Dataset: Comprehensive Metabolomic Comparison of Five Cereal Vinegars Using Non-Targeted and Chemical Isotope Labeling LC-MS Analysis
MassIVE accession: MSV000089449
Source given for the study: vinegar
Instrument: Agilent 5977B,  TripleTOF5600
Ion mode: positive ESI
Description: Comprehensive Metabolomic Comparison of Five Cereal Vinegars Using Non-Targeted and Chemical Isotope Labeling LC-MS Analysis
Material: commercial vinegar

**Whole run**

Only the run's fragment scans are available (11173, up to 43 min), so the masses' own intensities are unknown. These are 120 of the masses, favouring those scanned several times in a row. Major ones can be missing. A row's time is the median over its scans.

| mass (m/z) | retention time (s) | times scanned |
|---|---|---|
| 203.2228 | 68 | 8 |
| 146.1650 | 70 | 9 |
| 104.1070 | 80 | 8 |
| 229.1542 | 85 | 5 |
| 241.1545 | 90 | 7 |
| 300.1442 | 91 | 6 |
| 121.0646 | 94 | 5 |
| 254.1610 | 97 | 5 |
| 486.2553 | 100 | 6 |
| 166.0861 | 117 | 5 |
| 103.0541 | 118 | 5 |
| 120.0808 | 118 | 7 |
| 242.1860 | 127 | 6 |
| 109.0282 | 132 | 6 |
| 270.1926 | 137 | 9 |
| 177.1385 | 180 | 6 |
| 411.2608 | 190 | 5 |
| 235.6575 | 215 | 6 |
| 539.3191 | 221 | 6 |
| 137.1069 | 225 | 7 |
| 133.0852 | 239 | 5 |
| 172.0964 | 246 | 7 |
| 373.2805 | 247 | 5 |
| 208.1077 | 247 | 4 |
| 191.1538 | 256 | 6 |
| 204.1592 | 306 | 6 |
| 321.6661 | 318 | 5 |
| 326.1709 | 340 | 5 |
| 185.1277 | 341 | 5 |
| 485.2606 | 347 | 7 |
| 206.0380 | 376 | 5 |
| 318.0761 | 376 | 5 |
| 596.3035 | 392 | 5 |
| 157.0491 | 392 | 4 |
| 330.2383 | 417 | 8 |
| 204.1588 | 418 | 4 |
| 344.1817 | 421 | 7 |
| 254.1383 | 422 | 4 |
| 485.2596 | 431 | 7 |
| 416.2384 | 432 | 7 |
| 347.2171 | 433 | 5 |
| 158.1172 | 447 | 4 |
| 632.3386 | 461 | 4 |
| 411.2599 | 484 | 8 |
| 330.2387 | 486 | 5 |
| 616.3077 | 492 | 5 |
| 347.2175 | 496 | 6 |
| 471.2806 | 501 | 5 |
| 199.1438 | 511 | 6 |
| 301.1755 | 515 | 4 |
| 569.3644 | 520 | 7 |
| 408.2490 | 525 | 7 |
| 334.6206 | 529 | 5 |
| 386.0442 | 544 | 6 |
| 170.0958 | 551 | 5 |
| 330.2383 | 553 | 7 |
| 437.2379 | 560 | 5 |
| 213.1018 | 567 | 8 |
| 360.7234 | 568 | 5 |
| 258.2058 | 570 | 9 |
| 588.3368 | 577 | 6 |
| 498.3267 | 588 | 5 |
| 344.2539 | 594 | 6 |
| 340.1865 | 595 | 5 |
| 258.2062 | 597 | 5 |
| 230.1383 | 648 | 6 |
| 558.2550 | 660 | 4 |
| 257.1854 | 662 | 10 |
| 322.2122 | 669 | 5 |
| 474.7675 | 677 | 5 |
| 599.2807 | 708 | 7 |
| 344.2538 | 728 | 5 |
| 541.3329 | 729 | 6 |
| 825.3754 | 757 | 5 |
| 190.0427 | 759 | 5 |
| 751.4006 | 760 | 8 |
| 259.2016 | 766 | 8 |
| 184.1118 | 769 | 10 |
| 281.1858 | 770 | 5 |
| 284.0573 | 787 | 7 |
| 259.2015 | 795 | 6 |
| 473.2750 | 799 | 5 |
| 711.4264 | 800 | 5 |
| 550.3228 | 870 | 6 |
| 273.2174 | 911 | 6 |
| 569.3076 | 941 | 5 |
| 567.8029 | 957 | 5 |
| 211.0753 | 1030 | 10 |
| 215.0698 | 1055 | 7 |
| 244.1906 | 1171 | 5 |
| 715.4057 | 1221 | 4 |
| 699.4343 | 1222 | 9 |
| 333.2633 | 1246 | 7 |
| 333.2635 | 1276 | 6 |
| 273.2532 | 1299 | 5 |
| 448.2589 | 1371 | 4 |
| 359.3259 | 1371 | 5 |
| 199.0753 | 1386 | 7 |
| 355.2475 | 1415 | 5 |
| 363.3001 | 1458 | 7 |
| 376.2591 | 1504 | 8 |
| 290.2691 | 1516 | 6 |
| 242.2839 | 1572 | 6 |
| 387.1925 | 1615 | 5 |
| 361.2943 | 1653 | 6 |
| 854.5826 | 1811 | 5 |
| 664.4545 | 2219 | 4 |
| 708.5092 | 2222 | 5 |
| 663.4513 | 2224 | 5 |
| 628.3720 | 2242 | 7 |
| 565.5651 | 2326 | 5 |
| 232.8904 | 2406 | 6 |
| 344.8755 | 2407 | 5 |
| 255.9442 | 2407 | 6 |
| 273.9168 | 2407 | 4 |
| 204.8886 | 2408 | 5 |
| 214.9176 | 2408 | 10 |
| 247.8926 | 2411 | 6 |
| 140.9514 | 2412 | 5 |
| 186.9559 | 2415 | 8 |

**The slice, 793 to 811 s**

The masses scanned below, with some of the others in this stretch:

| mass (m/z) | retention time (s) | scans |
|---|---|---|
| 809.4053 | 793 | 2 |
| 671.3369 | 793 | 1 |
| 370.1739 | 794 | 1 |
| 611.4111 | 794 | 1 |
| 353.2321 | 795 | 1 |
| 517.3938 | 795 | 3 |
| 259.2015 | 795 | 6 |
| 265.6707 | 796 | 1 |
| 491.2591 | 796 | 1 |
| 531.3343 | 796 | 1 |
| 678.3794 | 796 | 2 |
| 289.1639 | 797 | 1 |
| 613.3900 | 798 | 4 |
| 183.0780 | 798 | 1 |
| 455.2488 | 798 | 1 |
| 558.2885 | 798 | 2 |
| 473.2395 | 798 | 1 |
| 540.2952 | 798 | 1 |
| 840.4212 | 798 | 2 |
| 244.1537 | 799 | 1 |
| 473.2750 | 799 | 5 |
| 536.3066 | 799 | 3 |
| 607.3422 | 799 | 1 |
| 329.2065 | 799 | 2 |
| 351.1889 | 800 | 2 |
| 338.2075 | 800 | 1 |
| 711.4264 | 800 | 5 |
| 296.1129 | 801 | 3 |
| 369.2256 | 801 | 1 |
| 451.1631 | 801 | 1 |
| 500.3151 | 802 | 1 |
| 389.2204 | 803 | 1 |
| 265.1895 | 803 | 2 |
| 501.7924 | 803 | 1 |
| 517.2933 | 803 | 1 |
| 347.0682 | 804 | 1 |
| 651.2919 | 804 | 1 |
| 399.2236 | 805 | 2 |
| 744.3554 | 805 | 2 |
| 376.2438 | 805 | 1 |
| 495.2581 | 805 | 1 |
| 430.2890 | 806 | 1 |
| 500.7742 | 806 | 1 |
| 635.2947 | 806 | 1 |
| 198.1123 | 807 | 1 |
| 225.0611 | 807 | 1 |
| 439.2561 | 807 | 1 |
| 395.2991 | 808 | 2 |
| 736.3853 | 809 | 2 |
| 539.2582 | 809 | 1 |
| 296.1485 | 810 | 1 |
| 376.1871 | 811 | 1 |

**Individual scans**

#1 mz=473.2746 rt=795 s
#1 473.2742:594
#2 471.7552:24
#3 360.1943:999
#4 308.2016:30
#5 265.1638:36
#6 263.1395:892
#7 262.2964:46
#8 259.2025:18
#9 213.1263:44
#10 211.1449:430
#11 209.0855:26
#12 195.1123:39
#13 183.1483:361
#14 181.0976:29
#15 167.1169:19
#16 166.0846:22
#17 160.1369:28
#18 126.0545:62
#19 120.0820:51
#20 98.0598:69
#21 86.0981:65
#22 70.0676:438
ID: C25H37N4O5+; most likely C25H36N4O5 as [M+H]+. No structure assigned. Confidence 0.97.
Chance of each structure for C25H36N4O5 [M+H]+: CCC(C)C(N)C(=O)N1CCCC1C(=O)N1CCCC1C(=O)NC(Cc1ccccc1)C(=O)O (in silico): 6%; CC(C)CC(N)C(=O)N1CCCC1C(=O)N1CCCC1C(=O)NC(Cc1ccccc1)C(=O)O (in silico): 5%; something else: 89%

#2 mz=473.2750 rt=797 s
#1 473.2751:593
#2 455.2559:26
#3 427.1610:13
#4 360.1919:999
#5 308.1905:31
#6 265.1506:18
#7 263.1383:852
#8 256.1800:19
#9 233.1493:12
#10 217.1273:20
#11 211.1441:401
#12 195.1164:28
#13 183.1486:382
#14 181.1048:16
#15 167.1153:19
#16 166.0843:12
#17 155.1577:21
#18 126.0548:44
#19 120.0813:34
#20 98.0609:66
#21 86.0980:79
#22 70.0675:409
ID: C25H37N4O5+; most likely C25H36N4O5 as [M+H]+. No structure assigned. Confidence 0.98.
Chance of each structure for C25H36N4O5 [M+H]+: CCC(C)C(N)C(=O)N1CCCC1C(=O)N1CCCC1C(=O)NC(Cc1ccccc1)C(=O)O (in silico): 6%; CC(C)CC(N)C(=O)N1CCCC1C(=O)N1CCCC1C(=O)NC(Cc1ccccc1)C(=O)O (in silico): 5%; something else: 89%

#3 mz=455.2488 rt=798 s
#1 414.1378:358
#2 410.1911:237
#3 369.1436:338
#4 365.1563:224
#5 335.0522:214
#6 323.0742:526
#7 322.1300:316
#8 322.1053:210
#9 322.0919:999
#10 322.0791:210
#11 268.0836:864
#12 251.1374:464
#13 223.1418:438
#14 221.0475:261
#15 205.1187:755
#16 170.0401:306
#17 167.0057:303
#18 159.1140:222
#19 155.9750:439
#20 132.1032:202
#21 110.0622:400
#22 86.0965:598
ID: Neutral losses: C2H7N to 410.1911. Fragments with one fitting formula: 132.1032 C6H14NO2+, 86.0965 C5H12N+. Often a marker: 86.0965 (leucine or isoleucine immonium); isomers are possible. No formula scored well. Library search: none.

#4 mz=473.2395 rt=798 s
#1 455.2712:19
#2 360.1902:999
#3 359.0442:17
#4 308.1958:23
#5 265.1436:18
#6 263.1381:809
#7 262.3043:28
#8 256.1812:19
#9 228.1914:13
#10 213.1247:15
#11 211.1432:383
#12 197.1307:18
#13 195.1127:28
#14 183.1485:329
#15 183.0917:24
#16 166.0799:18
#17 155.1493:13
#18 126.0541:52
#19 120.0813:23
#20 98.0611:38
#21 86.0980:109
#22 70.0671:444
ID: The ion is C24H33N4O6+. This ion alone may not settle the call. Confidence 0.93.

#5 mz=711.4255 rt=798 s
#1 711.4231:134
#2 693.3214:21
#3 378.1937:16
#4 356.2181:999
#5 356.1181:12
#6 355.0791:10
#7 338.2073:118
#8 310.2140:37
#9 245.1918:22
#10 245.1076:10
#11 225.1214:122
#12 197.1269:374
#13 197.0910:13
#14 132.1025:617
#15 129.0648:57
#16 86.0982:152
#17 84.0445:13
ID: The ion is C34H59N6O10+. Confidence 0.96.

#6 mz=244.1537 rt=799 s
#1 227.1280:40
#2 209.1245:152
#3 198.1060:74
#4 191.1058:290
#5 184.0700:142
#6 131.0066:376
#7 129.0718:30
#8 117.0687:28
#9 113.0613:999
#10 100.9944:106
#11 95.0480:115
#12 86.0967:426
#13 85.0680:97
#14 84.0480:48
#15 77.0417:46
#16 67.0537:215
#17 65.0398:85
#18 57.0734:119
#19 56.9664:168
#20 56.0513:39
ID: Fragments with one fitting formula: 86.0967 C5H12N+, 65.0398 C5H5+. Often a marker: 86.0967 (leucine or isoleucine immonium); isomers are possible. No formula scored well. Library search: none.

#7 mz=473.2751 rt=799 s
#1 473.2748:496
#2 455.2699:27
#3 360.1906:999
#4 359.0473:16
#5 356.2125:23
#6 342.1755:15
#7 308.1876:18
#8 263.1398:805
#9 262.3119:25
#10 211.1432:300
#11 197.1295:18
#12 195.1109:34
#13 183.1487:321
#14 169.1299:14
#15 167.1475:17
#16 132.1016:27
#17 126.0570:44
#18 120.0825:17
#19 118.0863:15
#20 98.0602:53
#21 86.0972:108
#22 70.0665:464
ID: C25H37N4O5+; most likely C25H36N4O5 as [M+H]+. No structure assigned. Confidence 0.98. Likely class: Polypeptides.
Chance of each structure for C25H36N4O5 [M+H]+: CCC(C)C(N)C(=O)N1CCCC1C(=O)N1CCCC1C(=O)NC(Cc1ccccc1)C(=O)O (in silico): 8%; CC(C)CC(N)C(=O)N1CCCC1C(=O)N1CCCC1C(=O)NC(Cc1ccccc1)C(=O)O (in silico): 4%; something else: 88%

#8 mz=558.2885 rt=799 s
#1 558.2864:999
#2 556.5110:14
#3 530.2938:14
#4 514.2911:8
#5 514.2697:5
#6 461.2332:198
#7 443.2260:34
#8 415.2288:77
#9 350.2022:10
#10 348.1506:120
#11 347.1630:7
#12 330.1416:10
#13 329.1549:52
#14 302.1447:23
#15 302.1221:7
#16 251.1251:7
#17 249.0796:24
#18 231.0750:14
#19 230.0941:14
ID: C26H41N5NaO7+; most likely C26H41N5O7 as [M+Na]+. No structure assigned. Confidence 0.98.
Chance of each structure for C26H41N5O7 [M+Na]+: CCC(C)C(NC(=O)C(NC(=O)C1CCCN1C(=O)C1CCC(=O)N1)C(C)C)C(=O)N1CCCC1C(=O)O (in silico): 7%; CC(C)CC(NC(=O)C(NC(=O)C1CCCN1C(=O)C1CCC(=O)N1)C(C)C)C(=O)N1CCCC1C(=O)O (in silico): 4%; something else: 89%

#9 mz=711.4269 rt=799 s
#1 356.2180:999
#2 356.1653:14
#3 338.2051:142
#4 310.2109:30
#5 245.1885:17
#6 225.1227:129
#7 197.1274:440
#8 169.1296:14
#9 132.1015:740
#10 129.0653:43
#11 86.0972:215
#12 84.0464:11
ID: The ion is C34H59N6O10+. Confidence 0.96.

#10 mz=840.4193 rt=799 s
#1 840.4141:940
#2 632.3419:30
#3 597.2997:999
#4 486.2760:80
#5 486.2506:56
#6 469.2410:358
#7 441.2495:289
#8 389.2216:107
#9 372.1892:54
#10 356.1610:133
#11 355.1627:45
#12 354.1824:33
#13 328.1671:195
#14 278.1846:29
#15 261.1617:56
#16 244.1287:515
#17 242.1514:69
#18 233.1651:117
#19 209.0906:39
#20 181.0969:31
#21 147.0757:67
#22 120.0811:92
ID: Fragments with one fitting formula: 147.0757 C5H11N2O3+, 120.0811 C8H10N+. No formula scored well. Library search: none.

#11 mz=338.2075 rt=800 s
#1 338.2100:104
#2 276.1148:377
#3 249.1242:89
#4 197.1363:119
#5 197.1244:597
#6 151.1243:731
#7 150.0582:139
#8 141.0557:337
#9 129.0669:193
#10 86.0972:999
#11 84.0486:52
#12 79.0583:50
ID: The ion is C17H28N3O4+. This ion alone may not settle the call. Confidence 0.94.

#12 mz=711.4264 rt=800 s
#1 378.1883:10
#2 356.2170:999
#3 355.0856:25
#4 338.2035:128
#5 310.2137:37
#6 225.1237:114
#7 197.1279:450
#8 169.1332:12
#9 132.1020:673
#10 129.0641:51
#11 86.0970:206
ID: The ion is C34H59N6O10+. Confidence 0.96.

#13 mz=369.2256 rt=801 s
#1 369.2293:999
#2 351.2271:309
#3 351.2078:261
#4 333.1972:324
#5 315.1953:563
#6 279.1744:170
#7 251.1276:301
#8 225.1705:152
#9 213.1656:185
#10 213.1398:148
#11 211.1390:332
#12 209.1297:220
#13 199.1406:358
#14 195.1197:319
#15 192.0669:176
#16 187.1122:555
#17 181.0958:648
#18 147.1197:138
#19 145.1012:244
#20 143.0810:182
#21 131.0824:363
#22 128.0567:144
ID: Neutral losses: 3 H2O to 315.1953. Fragments with one fitting formula: 145.1012 C11H13+. No formula scored well. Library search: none.

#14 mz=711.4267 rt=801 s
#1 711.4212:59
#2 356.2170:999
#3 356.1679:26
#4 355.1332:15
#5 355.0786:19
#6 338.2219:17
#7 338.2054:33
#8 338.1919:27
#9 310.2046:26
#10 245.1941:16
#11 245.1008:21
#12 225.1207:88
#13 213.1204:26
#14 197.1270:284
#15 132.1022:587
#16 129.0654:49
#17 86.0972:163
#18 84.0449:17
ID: The ion is C34H59N6O10+. Confidence 0.96.

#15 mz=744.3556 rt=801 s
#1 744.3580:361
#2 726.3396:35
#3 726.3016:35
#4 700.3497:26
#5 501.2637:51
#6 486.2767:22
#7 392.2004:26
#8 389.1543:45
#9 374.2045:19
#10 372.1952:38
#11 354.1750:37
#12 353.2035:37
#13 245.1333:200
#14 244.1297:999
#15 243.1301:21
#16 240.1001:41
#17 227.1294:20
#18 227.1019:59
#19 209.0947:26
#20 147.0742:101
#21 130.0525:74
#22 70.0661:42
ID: No formula scored well. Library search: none.

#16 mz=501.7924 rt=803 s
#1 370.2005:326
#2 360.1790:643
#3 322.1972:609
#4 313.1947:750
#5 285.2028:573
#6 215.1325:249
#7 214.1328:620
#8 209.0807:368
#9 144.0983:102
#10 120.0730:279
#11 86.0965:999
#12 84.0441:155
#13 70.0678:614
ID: Fragments with one fitting formula: 86.0965 C5H12N+, 84.0441 C4H6NO+. Often a marker: 86.0965 (leucine or isoleucine immonium), 84.0441 (glutamate or glutamine fragment); isomers are possible. No formula scored well. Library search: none.

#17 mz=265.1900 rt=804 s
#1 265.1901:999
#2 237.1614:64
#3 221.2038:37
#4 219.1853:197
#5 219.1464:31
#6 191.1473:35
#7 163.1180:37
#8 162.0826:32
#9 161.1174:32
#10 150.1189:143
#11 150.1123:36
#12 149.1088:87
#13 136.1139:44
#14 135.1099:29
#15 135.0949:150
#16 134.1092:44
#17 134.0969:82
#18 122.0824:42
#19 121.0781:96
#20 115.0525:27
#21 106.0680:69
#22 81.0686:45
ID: Neutral losses: CH2O2 to 219.1853. Ion formula probably C15H25N2O2+.

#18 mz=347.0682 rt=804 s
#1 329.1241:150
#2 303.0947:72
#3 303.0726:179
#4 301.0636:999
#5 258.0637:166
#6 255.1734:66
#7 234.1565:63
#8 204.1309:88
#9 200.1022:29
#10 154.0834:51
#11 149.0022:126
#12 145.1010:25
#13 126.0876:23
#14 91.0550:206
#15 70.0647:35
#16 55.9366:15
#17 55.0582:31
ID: Neutral losses: CH2O2 to 301.0636. Fragments with one fitting formula: 91.0550 C7H7+. Often a marker: 91.0550 (benzyl or tropylium); isomers are possible. No formula scored well. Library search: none.

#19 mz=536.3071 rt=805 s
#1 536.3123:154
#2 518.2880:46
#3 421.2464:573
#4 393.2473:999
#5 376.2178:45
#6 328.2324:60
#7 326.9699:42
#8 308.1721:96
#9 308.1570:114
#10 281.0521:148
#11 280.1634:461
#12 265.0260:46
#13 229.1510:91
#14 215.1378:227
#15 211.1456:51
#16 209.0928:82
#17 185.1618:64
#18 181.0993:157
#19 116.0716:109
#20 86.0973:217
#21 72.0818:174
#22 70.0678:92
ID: Comes out with scan 8, and the two masses fit one molecule, C26H41N5O7, as [M+Na]+ there and [M+H]+ here. So this ion is probably C26H42N5O7+.
Chance of each structure for C26H41N5O7 [M+H]+: CCC(C)C(NC(=O)C(NC(=O)C1CCCN1C(=O)C1CCC(=O)N1)C(C)C)C(=O)N1CCCC1C(=O)O (in silico): 11%; something else: 89%

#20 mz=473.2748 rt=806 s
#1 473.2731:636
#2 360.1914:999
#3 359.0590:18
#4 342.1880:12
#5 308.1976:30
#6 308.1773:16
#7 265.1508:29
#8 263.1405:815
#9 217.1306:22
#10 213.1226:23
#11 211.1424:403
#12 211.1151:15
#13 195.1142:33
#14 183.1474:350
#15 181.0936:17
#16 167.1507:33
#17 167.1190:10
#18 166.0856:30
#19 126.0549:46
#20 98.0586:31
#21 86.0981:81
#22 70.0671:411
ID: C25H37N4O5+; most likely C25H36N4O5 as [M+H]+. No structure assigned. Confidence 0.98. Likely class: Polypeptides.
Chance of each structure for C25H36N4O5 [M+H]+: CCC(C)C(N)C(=O)N1CCCC1C(=O)N1CCCC1C(=O)NC(Cc1ccccc1)C(=O)O (in silico): 6%; CC(C)CC(N)C(=O)N1CCCC1C(=O)N1CCCC1C(=O)NC(Cc1ccccc1)C(=O)O (in silico): 5%; something else: 89%

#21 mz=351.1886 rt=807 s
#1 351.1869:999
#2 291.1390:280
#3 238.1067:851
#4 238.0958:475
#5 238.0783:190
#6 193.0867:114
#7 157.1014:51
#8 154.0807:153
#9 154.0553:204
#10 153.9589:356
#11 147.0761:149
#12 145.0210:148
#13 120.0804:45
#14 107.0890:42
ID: Fragments with one fitting formula: 157.1014 C12H13+, 147.0761 C5H11N2O3+, 120.0804 C8H10N+. No formula scored well. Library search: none.

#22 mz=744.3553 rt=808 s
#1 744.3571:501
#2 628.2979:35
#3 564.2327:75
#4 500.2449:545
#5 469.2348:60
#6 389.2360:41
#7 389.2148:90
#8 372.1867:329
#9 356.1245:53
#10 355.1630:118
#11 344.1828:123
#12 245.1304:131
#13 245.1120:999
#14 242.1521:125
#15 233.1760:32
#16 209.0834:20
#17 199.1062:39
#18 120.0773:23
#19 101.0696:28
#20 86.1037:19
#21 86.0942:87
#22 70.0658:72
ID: Fragments with one fitting formula: 70.0658 C4H8N+. No formula scored well. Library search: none.

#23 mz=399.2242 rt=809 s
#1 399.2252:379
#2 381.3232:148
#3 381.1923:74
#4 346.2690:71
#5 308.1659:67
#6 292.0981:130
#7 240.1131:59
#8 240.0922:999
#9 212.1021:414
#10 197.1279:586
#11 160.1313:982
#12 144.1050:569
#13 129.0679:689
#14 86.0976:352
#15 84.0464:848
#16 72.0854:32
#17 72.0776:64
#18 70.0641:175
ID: Fragments with one fitting formula: 86.0976 C5H12N+, 70.0641 C4H8N+. Often a marker: 86.0976 (leucine or isoleucine immonium), 70.0641 (proline immonium); isomers are possible. No formula scored well. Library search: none.

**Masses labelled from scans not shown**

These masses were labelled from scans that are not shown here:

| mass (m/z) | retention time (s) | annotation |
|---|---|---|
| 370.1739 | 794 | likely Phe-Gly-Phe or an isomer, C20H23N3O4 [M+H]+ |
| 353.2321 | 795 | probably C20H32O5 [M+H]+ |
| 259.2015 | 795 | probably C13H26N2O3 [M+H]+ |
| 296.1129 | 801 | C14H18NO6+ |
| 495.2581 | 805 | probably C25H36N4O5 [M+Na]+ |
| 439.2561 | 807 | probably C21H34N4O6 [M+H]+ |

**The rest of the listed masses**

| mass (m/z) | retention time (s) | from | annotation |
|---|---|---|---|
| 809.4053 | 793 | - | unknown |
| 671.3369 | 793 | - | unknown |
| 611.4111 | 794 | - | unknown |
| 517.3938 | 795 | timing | probably [2M+H]+ of the molecule that gives 259.2015 (C13H26N2O3) |
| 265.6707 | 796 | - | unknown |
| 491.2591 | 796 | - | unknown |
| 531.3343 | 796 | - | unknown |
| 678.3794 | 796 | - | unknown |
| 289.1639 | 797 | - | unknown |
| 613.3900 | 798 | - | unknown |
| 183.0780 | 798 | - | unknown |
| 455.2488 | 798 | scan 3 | unknown |
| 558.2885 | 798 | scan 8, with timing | probably [M+Na]+ of the molecule that gives 536.3066 (C26H41N5O7) |
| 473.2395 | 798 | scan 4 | probably C24H33N4O6+ |
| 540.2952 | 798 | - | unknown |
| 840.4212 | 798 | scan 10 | unknown |
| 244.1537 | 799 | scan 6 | unknown |
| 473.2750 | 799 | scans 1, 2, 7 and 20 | probably C25H36N4O5 [M+H]+ |
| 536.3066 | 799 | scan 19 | probably C26H41N5O7 [M+H]+ |
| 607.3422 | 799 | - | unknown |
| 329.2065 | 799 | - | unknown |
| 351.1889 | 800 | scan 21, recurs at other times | unknown (perhaps background, or a peak's tail) |
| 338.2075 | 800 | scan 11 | probably C17H28N3O4+ |
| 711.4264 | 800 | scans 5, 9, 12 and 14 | C34H59N6O10+ |
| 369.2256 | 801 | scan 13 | unknown |
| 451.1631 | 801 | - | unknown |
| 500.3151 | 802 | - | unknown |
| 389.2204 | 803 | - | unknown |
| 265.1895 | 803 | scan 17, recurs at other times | tentatively C15H25N2O2+ (perhaps background, or a peak's tail) |
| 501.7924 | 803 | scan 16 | unknown |
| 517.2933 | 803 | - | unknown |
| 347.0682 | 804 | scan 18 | unknown |
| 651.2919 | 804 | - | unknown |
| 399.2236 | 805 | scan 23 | unknown |
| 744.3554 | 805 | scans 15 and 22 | unknown |
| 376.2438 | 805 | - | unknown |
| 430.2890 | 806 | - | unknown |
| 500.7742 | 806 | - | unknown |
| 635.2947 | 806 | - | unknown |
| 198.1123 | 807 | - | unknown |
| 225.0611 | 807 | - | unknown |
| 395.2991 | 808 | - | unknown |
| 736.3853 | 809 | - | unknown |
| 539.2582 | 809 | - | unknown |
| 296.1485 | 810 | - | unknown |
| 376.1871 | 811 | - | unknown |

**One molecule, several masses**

- At 795 s, 2 masses probably come from one molecule, C13H26N2O3: 259.2015 [M+H]+ and 517.3938 [2M+H]+.
- At 799 s, 2 masses probably come from one molecule, C26H41N5O7: 536.3066 [M+H]+ and 558.2885 [M+Na]+.